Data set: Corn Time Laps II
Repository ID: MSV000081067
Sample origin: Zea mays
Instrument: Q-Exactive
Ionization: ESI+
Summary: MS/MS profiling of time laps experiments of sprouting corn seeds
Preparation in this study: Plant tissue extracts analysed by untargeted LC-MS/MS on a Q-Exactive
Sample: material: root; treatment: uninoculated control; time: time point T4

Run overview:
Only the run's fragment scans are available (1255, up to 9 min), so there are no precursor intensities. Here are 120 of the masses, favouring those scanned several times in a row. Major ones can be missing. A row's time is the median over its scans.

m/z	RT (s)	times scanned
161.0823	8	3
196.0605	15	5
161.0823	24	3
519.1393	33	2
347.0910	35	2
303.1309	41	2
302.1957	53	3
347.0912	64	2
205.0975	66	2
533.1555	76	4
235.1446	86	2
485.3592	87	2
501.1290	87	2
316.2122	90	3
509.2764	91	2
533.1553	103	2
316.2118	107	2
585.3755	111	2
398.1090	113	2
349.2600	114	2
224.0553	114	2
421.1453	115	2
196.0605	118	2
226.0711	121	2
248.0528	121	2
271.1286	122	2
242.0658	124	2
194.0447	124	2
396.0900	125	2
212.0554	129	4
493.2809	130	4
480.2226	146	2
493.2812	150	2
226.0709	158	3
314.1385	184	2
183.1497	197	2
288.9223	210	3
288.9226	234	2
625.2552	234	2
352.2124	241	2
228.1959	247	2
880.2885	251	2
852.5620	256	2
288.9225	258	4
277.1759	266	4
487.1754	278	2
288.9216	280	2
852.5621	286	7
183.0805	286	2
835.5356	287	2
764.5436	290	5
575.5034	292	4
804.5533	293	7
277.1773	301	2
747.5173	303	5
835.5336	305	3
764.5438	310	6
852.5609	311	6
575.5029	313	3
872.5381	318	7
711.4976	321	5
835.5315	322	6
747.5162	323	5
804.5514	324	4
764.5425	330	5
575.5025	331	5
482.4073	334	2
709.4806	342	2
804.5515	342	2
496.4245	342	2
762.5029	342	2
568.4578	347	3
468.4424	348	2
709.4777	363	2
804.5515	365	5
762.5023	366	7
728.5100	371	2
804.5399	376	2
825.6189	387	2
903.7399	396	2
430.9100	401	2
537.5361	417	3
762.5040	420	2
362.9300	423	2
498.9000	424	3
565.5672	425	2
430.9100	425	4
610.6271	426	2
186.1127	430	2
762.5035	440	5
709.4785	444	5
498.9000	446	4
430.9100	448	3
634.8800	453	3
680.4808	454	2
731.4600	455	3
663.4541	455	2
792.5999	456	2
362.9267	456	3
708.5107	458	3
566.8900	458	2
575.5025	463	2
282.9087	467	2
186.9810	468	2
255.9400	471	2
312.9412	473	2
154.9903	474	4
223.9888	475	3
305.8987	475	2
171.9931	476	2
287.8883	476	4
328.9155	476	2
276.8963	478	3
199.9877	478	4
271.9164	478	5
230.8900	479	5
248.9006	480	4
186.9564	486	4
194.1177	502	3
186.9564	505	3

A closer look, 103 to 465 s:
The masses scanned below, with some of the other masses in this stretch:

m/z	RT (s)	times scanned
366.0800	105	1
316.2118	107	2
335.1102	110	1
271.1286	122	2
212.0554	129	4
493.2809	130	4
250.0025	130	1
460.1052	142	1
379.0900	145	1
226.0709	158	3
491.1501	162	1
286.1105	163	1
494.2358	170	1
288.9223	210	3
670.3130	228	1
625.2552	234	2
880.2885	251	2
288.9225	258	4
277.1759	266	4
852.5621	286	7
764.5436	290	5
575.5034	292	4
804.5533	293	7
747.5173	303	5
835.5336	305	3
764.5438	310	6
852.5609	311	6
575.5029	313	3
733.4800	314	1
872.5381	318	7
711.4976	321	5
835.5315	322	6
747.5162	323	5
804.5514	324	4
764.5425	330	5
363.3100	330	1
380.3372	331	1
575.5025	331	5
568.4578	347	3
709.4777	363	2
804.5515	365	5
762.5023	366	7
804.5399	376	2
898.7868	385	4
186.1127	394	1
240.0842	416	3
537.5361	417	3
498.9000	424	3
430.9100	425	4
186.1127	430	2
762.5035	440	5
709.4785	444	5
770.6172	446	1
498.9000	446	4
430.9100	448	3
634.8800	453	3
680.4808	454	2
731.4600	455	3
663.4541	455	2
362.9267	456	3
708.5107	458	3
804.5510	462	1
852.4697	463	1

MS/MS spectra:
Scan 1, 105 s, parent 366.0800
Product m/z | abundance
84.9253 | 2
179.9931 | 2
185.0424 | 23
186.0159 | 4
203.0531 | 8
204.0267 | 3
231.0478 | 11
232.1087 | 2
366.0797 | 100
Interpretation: Ion C14H17NNaO9+, likely [M+Na]+ of C14H17NO9; structure open. This scan alone may not settle the call. Confidence 0.88.
Structure candidates for C14H17NO9 [M+Na]+, most likely first:
DIBOA + O-Hex, O=C1C(OC2OC(CO)C(O)C(O)C2O)Oc2ccccc2N1O: 0.22
O=C1C(O)Oc2ccccc2N1OC1OC(CO)C(O)C(O)C1O: 0.04
O=C1C(OC2OC(CO)C(O)C(O)C2O)c2ccccc2ON1O: 0.04
O=C1C(OC2C(CO)OC(O)C(O)C2O)Oc2ccccc2N1O: 0.03
not listed: 0.67
Annotated peaks:
m/z 185.0424 C6H10NaO5+
m/z 186.0159 C8H5NNaO3+
m/z 203.0531 C6H12NaO6+
m/z 204.0267 C8H7NNaO4+
m/z 231.0478 C7H12NaO7+
m/z 366.0797 C14H17NNaO9+ precursor

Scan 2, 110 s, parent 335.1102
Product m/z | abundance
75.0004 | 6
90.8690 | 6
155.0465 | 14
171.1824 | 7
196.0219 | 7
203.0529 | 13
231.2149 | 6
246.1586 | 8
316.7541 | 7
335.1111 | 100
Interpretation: Ion formula probably C15H20NaO7+.

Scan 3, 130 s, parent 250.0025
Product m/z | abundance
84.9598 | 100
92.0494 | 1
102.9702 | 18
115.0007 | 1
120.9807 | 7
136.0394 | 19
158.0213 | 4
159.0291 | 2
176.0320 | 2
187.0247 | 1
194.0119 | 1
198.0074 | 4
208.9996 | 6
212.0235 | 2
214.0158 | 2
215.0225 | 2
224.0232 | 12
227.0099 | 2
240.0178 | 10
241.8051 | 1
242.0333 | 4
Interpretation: Reads as inorganic or metal-containing ion. Confidence 0.80.

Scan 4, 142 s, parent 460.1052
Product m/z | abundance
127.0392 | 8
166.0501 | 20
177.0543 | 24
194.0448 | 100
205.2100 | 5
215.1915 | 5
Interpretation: Candidate ion formulas, none certain: C13H22N3O15+, score 0.52. Top candidate: [M+H]+ of C13H21N3O15. Assuming C13H22N3O15+: fragments: 194.0448 C9H8NO4+, 177.0543 C10H9O3+, 166.0501 C8H8NO3+, 127.0392 C6H7O3+. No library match.

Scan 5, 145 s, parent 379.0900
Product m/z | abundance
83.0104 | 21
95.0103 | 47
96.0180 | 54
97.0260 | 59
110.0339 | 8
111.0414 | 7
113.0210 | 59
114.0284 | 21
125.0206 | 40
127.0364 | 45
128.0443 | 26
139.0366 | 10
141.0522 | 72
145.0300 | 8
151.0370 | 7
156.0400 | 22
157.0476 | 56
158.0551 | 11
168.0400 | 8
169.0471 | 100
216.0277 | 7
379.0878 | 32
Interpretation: Ion formula probably C18H16N2NaO6+. This ion alone may not settle the call. Confidence 0.61.
Annotated peaks:
m/z 83.0104 C2H4NaO2+
m/z 95.0103 C3H4NaO2+
m/z 97.0260 C3H6NaO2+
m/z 111.0414 C4H8NaO2+
m/z 113.0210 C3H6NaO3+
m/z 125.0206 C4H6NaO3+
m/z 127.0364 C4H8NaO3+
m/z 139.0366 C5H8NaO3+
m/z 151.0370 C6H8NaO3+
m/z 169.0471 C6H10NaO4+
m/z 216.0277 C9H7NNaO4+
m/z 379.0878 C18H16N2NaO6+ precursor

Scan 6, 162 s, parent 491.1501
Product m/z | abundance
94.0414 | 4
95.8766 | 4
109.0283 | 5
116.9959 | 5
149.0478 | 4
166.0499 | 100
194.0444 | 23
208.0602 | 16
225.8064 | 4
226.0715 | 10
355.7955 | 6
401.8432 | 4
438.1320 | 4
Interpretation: Ion C19H27N2O13+, likely [M+NH4]+ of C19H23NO13; structure open. Confidence 0.89.
Structure candidates for C19H23NO13 [M+NH4]+, most likely first:
COc1ccc2c(c1)OC(OC1OC(COC(=O)CC(=O)O)C(O)C(O)C1O)C(=O)N2OC (in silico): 0.15
not listed: 0.85
Annotated peaks:
m/z 109.0283 C6H5O2+
m/z 166.0499 C8H8NO3+
m/z 194.0444 C9H8NO4+
m/z 208.0602 C10H10NO4+
m/z 226.0715 C10H12NO5+

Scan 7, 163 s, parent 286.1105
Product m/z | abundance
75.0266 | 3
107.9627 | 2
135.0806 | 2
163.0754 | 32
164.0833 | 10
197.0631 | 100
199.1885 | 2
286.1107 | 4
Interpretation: Candidate ion formulas, none certain: C13H20NO4S+, score 0.71. Top candidate: [M+H]+ of C13H19NO4S. Assuming C13H20NO4S+: fragments: 197.0631 C10H13O2S+, 163.0754 C10H11O2+. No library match.

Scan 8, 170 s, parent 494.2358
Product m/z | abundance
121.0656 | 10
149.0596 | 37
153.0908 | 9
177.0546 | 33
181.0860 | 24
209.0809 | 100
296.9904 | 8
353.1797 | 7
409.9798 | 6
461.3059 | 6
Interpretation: Candidate ion formulas, none certain: C23H37NNaO9+, score 0.43; C29H36NO4S+, score 0.32; C18H41NO12P+, score 0.16. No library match.

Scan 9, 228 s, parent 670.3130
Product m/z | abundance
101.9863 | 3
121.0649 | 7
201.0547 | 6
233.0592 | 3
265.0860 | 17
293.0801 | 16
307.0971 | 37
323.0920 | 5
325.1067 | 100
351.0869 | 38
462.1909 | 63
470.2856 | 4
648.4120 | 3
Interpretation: Fragments with one fitting formula: 121.0649 C8H9O+. Candidate ion formulas, none certain: C38H44N3O8+, score 0.10. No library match.

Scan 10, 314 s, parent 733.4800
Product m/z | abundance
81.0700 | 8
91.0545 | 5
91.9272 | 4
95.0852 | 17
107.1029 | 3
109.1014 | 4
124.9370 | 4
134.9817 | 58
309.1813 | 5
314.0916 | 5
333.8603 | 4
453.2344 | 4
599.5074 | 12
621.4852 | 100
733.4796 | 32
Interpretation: [M+Na]+ of C40H71O8P; a weak lead is CCCCCC=CCC=CCCCCCCCC(=O)OCC(COP(=O)(O)OC)OC(=O)CCCCCCCC=CCC=CCCCCC or something close to it. Confidence 0.61.
Annotated peaks:
m/z 81.0700 C6H9+
m/z 91.0545 C7H7+
m/z 95.0852 C7H11+
m/z 134.9817 CH5NaO4P+
m/z 733.4796 C40H71NaO8P+ precursor

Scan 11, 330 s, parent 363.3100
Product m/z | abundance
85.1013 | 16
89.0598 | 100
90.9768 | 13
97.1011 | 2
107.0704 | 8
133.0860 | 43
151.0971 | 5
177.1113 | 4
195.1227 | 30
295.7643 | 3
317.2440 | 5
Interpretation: [M+H]+ of C20H42O5; a weak lead is 3,6,9,12-Tetraoxatetracosan-1-ol, CCCCCCCCCCCCOCCOCCOCCOCCO or something close to it. Confidence 0.57. Likely class: Organooxygen compounds.
Structure candidates for C20H42O5 [M+H]+, most likely first:
3,6,9,12-Tetraoxatetracosan-1-ol, CCCCCCCCCCCCOCCOCCOCCOCCO: 0.30
2-[2-[2-[2-(3-methylundecoxy)ethoxy]ethoxy]ethoxy]ethanol, CCCCCCCCC(C)CCOCCOCCOCCOCCO: 0.03
not listed: 0.67
Annotated peaks:
m/z 85.1013 C6H13+
m/z 107.0704 C4H11O3+
m/z 151.0971 C6H15O4+
m/z 195.1227 C8H19O5+

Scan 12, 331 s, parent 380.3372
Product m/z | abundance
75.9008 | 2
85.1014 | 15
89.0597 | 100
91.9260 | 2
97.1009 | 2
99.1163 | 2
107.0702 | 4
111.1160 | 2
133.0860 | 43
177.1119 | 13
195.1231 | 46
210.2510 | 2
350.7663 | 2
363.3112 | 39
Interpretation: Appears at about the same time as scan 11, and together they fit one molecule, C20H42O5, as [M+H]+ there and [M+NH4]+ here. Likely 3,6,9,12-Tetraoxatetracosan-1-ol, CCCCCCCCCCCCOCCOCCOCCOCCO or a close isomer (C20H42O5, [M+NH4]+). Confidence 0.83.
Annotated peaks:
m/z 85.1014 C6H13+
m/z 195.1231 C8H19O5+
m/z 363.3112 C20H43O5+

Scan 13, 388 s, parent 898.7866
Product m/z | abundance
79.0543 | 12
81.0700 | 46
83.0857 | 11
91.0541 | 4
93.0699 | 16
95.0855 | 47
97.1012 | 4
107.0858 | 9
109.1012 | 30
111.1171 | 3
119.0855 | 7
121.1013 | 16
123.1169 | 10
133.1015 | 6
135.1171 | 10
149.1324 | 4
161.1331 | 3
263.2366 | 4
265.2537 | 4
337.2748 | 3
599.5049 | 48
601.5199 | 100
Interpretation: Level 3: TG 54:5 | C57H100O6 | [M+NH4]+.
Annotated peaks:
m/z 79.0543 C6H7+
m/z 81.0700 C6H9+
m/z 83.0857 C6H11+
m/z 93.0699 C7H9+
m/z 95.0855 C7H11+
m/z 97.1012 C7H13+
m/z 107.0858 C8H11+
m/z 109.1012 C8H13+
m/z 119.0855 C9H11+
m/z 121.1013 C9H13+
m/z 123.1169 C9H15+
m/z 133.1015 C10H13+
m/z 135.1171 C10H15+
m/z 263.2366 C18H31O+
m/z 599.5049 C39H67O4+
m/z 601.5199 C39H69O4+

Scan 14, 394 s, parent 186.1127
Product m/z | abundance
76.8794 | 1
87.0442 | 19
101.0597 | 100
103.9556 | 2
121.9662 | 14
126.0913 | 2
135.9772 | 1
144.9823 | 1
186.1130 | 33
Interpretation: Ion formula C9H16NO3+; adduct and structure open. Confidence 0.99.
Annotated peaks:
m/z 87.0442 C4H7O2+
m/z 101.0597 C5H9O2+
m/z 186.1130 C9H16NO3+ precursor

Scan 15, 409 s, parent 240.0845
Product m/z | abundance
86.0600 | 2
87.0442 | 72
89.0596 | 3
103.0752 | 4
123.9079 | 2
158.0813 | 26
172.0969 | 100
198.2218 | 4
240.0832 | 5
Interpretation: Ion C9H15NNaO5+, likely [M+Na]+ of C9H15NO5; structure open. This ion alone may not settle the call. Confidence 0.92.
Annotated peaks:
m/z 87.0442 C4H7O2+
m/z 103.0752 C5H11O2+
m/z 158.0813 C7H12NO3+
m/z 172.0969 C8H14NO3+
m/z 240.0832 C9H15NNaO5+ precursor

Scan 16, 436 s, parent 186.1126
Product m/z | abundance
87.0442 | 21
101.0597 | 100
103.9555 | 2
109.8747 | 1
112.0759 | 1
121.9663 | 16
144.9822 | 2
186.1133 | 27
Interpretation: Ion formula C9H16NO3+; adduct and structure open. Confidence 0.99.
Annotated peaks:
m/z 87.0442 C4H7O2+
m/z 101.0597 C5H9O2+
m/z 186.1133 C9H16NO3+ precursor

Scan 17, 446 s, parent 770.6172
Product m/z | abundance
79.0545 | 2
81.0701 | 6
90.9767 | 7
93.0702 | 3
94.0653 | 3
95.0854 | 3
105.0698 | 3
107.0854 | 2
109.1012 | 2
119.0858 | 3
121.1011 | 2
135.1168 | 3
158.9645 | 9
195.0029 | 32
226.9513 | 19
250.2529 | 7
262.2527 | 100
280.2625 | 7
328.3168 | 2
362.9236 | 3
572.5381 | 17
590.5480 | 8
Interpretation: Lipid HexCer 38:2;O3 (C44H83NO9, [M+H]+); chains and positions are not fixed. Confidence 0.97.
Annotated peaks:
m/z 81.0701 C6H9+
m/z 250.2529 C17H32N+
m/z 262.2527 C18H32N+
m/z 280.2625 C18H34NO+

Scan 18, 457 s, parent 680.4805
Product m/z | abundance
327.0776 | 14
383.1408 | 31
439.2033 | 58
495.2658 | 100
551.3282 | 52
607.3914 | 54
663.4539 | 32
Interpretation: Tris(2,4-di-tert-butylphenyl)phosphate, CC(C)(C)c1ccc(OP(=O)(Oc2ccc(C(C)(C)C)cc2C(C)(C)C)Oc2ccc(C(C)(C)C)cc2C(C)(C)C)c(C(C)(C)C)c1 or a close isomer (C42H63O4P, [M+NH4]+). Confidence 0.92. Likely class: Organic phosphoric acids and derivatives.
Structure candidates for C42H63O4P [M+NH4]+, most likely first:
Tris(2,4-di-tert-butylphenyl)phosphate, CC(C)(C)c1ccc(OP(=O)(Oc2ccc(C(C)(C)C)cc2C(C)(C)C)Oc2ccc(C(C)(C)C)cc2C(C)(C)C)c(C(C)(C)C)c1: 0.42
not listed: 0.58
Annotated peaks:
m/z 327.0776 C18H16O4P+
m/z 383.1408 C22H24O4P+
m/z 439.2033 C26H32O4P+
m/z 495.2658 C30H40O4P+
m/z 551.3282 C34H48O4P+
m/z 607.3914 C38H56O4P+
m/z 663.4539 C42H64O4P+

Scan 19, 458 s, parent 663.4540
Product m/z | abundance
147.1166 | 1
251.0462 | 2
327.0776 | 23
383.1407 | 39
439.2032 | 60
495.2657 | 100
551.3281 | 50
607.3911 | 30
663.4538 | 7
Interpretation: Appears at about the same time as scan 18, and the two masses fit one molecule, C42H63O4P, as [M+NH4]+ there and [M+H]+ here. Level 2: Tris(2,4-di-tert-butylphenyl)phosphate | C42H63O4P | [M+H]+ | CC(C)(C)c1cc(C(C)(C)C)ccc1OP(=O)(Oc1ccc(C(C)(C)C)cc1C(C)(C)C)Oc1ccc(C(C)(C)C)cc1C(C)(C)C.
Annotated peaks:
m/z 383.1407 C22H24O4P+
m/z 439.2032 C26H32O4P+
m/z 495.2657 C30H40O4P+
m/z 551.3281 C34H48O4P+
m/z 607.3911 C38H56O4P+
m/z 663.4538 C42H64O4P+ precursor

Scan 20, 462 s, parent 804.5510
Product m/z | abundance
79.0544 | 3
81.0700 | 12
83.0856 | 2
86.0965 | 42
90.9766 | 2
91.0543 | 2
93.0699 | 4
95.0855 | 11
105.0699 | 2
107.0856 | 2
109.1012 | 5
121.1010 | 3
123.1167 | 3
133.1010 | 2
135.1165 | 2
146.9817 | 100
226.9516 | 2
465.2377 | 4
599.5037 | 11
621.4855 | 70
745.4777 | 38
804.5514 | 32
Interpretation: Ion formula C44H80NNaO8P+; adduct and structure open. Confidence 1.00. Likely class: Glycerophospholipids.
Annotated peaks:
m/z 81.0700 C6H9+
m/z 86.0965 C5H12N+
m/z 93.0699 C7H9+
m/z 95.0855 C7H11+
m/z 109.1012 C8H13+
m/z 146.9817 C2H5NaO4P+
m/z 465.2377 C23H39NaO6P+
m/z 745.4777 C41H71NaO8P+
m/z 804.5514 C44H80NNaO8P+ precursor

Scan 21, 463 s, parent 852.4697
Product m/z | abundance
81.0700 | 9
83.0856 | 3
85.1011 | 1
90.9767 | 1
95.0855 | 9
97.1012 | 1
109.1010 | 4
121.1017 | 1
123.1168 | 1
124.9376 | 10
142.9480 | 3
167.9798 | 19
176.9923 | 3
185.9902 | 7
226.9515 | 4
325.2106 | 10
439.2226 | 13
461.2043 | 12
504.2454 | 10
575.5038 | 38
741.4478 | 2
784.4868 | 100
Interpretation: Fragments with one fitting formula: 95.0855 C7H11+, 81.0700 C6H9+. No formula scored well. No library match.

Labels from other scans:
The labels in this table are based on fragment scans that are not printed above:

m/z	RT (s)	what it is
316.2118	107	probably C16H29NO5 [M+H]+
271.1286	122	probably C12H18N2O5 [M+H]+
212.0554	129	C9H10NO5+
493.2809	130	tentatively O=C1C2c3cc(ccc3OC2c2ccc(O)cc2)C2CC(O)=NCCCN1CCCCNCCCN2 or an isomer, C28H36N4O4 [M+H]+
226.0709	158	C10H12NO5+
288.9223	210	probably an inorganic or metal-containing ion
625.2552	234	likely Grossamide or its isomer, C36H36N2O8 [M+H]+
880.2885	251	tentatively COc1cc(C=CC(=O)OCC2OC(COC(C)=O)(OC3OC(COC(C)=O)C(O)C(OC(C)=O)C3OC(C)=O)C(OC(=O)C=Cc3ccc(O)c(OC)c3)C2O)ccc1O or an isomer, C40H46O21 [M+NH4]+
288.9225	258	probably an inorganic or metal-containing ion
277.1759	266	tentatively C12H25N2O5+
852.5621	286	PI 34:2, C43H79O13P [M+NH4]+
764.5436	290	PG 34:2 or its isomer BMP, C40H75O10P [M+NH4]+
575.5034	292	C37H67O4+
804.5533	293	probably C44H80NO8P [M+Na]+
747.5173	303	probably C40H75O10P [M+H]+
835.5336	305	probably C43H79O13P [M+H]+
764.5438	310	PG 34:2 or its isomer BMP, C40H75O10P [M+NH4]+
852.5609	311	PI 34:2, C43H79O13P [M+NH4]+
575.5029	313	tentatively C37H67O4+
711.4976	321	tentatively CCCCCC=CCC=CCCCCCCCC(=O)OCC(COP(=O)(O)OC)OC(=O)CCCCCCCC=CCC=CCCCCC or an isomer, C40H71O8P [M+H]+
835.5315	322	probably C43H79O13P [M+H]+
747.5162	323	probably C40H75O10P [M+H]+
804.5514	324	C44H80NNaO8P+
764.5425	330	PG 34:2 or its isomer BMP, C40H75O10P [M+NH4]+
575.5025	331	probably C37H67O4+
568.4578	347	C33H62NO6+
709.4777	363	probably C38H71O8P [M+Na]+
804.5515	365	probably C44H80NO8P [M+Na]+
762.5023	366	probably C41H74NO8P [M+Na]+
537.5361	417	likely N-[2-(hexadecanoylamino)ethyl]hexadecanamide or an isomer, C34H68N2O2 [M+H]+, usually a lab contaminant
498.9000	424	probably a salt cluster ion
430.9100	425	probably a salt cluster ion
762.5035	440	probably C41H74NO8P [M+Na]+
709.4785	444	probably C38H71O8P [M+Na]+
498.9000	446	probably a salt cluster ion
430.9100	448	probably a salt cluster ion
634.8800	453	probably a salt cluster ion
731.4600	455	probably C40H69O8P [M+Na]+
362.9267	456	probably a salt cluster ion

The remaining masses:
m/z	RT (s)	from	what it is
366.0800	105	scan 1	probably C14H17NO9 [M+Na]+
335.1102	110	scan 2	tentatively C15H20NaO7+
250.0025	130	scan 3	probably an inorganic or metal-containing ion
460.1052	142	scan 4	unknown
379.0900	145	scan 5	tentatively C18H16N2NaO6+
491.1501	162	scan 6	probably C19H23NO13 [M+NH4]+
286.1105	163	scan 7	unknown
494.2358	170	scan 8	unknown
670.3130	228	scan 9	unknown
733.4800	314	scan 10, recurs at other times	tentatively CCCCCC=CCC=CCCCCCCCC(=O)OCC(COP(=O)(O)OC)OC(=O)CCCCCCCC=CCC=CCCCCC or an isomer, C40H71O8P [M+Na]+ (perhaps background, or a peak's tail)
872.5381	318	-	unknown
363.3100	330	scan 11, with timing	probably [M+H]+ of the molecule that gives 380.3372 (likely 3,6,9,12-Tetraoxatetracosan-1-ol or an isomer), usually a lab contaminant
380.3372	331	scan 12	likely 3,6,9,12-Tetraoxatetracosan-1-ol or an isomer, C20H42O5 [M+NH4]+, usually a lab contaminant
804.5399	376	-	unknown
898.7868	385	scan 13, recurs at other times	TG 54:5, C57H100O6 [M+NH4]+ (perhaps background, or a peak's tail)
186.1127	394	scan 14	C9H16NO3+
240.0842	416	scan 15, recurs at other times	probably C9H15NO5 [M+Na]+ (perhaps background, or a peak's tail)
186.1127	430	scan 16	C9H16NO3+
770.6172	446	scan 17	HexCer 38:2;O3, C44H83NO9 [M+H]+
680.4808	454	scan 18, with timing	probably [M+NH4]+ of the molecule that gives 663.4541 (putatively Tris(2,4-di-tert-butylphenyl)phosphate), usually a lab contaminant
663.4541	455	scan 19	putatively Tris(2,4-di-tert-butylphenyl)phosphate, C42H63O4P [M+H]+, usually a lab contaminant
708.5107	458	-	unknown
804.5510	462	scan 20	C44H80NNaO8P+
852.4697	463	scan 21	unknown

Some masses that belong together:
- At 331 s, 2 masses probably come from one molecule, likely 3,6,9,12-Tetraoxatetracosan-1-ol or an isomer (C20H42O5), usually a lab contaminant: 380.3372 [M+NH4]+ and 363.3100 [M+H]+.
- At 455 s, 2 masses probably come from one molecule, putatively Tris(2,4-di-tert-butylphenyl)phosphate (C42H63O4P), usually a lab contaminant: 663.4541 [M+H]+ and 680.4808 [M+NH4]+.